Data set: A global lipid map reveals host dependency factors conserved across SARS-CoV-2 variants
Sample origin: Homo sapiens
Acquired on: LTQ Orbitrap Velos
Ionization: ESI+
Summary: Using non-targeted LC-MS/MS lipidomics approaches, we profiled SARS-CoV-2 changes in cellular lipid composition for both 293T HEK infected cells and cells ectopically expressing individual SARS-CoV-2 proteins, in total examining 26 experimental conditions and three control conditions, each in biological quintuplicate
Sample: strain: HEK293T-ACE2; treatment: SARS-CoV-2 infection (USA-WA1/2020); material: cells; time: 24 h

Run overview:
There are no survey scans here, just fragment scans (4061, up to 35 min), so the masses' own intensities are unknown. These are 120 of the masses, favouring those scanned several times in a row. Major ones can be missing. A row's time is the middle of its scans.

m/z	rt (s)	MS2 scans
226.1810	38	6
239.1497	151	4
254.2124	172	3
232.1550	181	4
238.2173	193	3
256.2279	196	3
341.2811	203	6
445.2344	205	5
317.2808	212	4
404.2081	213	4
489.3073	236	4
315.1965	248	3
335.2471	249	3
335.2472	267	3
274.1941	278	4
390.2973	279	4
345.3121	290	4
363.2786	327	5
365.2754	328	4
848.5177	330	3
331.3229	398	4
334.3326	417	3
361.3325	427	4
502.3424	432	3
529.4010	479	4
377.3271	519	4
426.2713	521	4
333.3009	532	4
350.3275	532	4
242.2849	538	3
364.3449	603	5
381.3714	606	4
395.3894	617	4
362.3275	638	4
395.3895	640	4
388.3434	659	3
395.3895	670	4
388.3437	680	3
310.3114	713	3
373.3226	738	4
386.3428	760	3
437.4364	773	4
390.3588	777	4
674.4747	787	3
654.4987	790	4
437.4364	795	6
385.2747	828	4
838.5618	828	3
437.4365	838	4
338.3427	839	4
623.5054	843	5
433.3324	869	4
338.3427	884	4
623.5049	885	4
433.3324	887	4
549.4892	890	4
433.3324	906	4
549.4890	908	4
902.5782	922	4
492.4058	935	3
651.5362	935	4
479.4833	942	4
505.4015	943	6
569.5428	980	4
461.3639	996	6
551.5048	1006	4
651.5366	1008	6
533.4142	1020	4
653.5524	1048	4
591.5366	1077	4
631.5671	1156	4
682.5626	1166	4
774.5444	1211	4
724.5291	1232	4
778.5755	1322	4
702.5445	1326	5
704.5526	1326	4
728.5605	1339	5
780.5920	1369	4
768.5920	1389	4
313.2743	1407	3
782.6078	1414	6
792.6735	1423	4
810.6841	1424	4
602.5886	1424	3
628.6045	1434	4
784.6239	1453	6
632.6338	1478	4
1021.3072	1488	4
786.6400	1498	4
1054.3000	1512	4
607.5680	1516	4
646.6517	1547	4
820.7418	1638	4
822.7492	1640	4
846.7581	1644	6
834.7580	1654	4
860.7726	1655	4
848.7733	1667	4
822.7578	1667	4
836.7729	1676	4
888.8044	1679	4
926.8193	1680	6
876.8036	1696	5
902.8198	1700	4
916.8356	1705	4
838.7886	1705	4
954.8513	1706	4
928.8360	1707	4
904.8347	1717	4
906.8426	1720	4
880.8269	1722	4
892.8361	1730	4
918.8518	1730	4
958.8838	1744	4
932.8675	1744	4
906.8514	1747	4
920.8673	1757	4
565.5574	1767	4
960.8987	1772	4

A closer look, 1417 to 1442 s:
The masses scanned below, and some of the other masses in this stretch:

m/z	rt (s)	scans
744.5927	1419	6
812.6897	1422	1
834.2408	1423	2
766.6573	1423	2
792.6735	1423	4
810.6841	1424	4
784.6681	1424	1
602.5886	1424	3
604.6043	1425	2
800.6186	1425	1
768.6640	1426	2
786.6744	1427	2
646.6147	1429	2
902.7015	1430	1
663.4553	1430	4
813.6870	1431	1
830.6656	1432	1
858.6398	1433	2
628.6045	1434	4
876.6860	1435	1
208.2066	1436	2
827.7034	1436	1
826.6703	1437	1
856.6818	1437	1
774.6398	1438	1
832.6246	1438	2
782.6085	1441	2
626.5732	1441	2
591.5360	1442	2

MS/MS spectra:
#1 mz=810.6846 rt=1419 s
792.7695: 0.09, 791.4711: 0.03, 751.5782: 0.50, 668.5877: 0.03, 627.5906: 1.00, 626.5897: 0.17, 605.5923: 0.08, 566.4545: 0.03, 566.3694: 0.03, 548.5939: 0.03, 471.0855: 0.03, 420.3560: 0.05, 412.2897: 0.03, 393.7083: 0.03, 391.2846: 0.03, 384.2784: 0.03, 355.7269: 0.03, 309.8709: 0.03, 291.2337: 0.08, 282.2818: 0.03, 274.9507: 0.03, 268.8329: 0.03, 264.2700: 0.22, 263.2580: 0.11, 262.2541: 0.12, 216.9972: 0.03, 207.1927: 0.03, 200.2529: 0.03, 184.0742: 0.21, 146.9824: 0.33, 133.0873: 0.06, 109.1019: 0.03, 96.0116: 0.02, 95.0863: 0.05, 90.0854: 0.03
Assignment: Best ion formula, uncertain: C48H92NO8+.

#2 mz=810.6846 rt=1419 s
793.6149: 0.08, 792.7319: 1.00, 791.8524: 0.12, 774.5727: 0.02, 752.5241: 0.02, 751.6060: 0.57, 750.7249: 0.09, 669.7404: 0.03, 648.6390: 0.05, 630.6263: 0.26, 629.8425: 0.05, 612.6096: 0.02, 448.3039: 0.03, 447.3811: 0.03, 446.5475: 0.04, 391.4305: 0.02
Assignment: Best ion formula, uncertain: C48H92NO8+. Some main peaks are unassigned, so the spectrum may be mixed.

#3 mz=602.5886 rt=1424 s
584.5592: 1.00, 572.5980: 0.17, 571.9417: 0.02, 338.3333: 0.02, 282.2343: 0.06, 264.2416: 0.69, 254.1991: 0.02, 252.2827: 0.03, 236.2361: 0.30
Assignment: Best ion formula, uncertain: C40H76NO2+. Some main peaks are unassigned, so the spectrum may be mixed.

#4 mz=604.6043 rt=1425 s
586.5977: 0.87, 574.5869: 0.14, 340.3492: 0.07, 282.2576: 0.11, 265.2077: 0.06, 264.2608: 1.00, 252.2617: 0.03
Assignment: Best ion formula, uncertain: C40H78NO2+.

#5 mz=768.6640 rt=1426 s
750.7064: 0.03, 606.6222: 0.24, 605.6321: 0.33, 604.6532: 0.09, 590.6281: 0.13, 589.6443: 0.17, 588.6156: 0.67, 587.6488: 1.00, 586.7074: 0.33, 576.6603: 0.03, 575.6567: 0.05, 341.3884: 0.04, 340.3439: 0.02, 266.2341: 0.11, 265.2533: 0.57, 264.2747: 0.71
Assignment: The ion is C46H88NO7+. What was isolated is the M+2 isotope of that ion.

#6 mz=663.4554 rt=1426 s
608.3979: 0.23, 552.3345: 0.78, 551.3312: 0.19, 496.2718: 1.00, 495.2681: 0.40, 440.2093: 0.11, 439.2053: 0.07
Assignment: Likely Tris(2,4-di-tert-butylphenyl)phosphate, CC(C)(C)c1ccc(OP(=O)(Oc2ccc(C(C)(C)C)cc2C(C)(C)C)Oc2ccc(C(C)(C)C)cc2C(C)(C)C)c(C(C)(C)C)c1 (C42H63O4P, [M+H]+).

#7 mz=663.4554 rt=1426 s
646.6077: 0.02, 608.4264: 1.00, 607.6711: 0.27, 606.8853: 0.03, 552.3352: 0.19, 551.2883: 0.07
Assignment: The ion is C42H64O4P+. A better scan would help confirm this.

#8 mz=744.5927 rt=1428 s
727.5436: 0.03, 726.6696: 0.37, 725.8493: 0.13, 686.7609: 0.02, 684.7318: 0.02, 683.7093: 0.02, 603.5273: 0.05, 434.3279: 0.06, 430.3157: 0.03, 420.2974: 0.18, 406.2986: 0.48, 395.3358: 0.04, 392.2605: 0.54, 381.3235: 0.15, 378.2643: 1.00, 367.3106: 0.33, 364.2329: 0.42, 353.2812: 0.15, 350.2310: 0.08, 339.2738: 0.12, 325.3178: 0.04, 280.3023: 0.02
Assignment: Best ion formula, uncertain: C42H83NO7P+.
Peak formulas, by exact mass: 406.2986 C24H40NO4+; 378.2643 C22H36NO4+

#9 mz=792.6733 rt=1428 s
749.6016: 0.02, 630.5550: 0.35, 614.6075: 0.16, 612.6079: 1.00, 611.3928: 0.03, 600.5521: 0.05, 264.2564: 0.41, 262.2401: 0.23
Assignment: Probably HexCer 42:2;O2, C48H91NO8, as [M+H-H2O]+.

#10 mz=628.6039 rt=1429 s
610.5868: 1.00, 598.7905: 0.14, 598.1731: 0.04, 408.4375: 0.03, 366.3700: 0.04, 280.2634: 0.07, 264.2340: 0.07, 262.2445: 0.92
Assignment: The ion is C42H78NO2+. A better scan would help confirm this. Some main peaks are unassigned, so the spectrum may be mixed.

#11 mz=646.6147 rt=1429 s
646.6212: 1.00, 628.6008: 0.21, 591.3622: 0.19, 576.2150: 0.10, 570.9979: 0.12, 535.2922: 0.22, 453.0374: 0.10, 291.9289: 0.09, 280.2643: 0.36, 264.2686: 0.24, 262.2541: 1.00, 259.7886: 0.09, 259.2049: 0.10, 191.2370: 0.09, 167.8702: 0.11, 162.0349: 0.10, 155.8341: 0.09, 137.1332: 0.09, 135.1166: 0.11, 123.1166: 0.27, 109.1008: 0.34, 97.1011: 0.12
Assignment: Low-mass fragments fit 137.1332 C10H17+, 97.1011 C7H13+. No formula scored well. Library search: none.

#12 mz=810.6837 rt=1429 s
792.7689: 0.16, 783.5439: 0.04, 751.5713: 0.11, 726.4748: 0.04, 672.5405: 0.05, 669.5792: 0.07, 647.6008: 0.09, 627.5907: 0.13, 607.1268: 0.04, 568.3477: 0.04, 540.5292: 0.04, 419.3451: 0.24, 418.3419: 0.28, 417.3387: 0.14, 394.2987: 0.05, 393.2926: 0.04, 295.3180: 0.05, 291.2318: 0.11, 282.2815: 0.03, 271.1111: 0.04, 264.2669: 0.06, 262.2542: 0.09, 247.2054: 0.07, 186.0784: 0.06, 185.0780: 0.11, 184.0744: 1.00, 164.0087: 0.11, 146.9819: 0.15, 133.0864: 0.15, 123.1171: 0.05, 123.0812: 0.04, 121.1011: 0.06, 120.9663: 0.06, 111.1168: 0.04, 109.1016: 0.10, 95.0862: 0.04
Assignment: Low-mass fragments fit 133.0864 C6H13O3+, 123.1171 C9H15+, 121.1011 C9H13+, 109.1016 C8H13+. No formula scored well. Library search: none.

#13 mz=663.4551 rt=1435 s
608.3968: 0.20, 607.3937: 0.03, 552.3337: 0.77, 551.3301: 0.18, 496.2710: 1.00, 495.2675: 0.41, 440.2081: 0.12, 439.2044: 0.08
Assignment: The ion is C42H64O4P+.

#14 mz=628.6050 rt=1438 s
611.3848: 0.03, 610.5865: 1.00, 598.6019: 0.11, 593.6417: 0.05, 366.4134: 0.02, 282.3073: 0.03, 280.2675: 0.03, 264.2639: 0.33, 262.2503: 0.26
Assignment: Best ion formula, uncertain: C42H78NO2+.

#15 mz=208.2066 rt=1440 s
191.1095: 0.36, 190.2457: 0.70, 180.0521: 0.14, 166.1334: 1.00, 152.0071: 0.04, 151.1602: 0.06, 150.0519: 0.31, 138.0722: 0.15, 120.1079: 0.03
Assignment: Best ion formula, uncertain: C14H26N+. Some main peaks are unassigned, so the spectrum may be mixed.

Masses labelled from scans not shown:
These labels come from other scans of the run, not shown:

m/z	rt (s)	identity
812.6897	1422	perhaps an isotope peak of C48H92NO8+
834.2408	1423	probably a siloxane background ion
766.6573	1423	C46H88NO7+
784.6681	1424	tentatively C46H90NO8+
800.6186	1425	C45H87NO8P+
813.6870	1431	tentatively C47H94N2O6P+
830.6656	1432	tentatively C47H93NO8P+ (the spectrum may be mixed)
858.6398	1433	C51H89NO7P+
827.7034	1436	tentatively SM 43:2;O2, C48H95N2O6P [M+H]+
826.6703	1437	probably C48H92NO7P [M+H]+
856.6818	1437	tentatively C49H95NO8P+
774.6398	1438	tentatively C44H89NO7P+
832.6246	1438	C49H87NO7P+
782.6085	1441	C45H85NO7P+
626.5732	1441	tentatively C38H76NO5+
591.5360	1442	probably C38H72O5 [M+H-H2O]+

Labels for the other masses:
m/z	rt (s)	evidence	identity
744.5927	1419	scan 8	tentatively C42H83NO7P+
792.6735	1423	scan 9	likely HexCer 42:2;O2, C48H91NO8 [M+H-H2O]+
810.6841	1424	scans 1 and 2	tentatively C48H92NO8+
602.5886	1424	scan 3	tentatively C40H76NO2+ (the spectrum may be mixed)
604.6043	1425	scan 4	tentatively C40H78NO2+
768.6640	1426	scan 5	perhaps an isotope peak of C46H88NO7+
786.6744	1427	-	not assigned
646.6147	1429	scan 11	not assigned
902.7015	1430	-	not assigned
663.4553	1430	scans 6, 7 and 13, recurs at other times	likely Tris(2,4-di-tert-butylphenyl)phosphate, C42H63O4P [M+H]+, usually a lab contaminant (perhaps background, or a peak's tail)
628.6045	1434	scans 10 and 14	probably C42H78NO2+ (the spectrum may be mixed)
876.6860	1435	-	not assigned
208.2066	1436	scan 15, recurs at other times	tentatively C14H26N+ (the spectrum may be mixed) (perhaps background, or a peak's tail)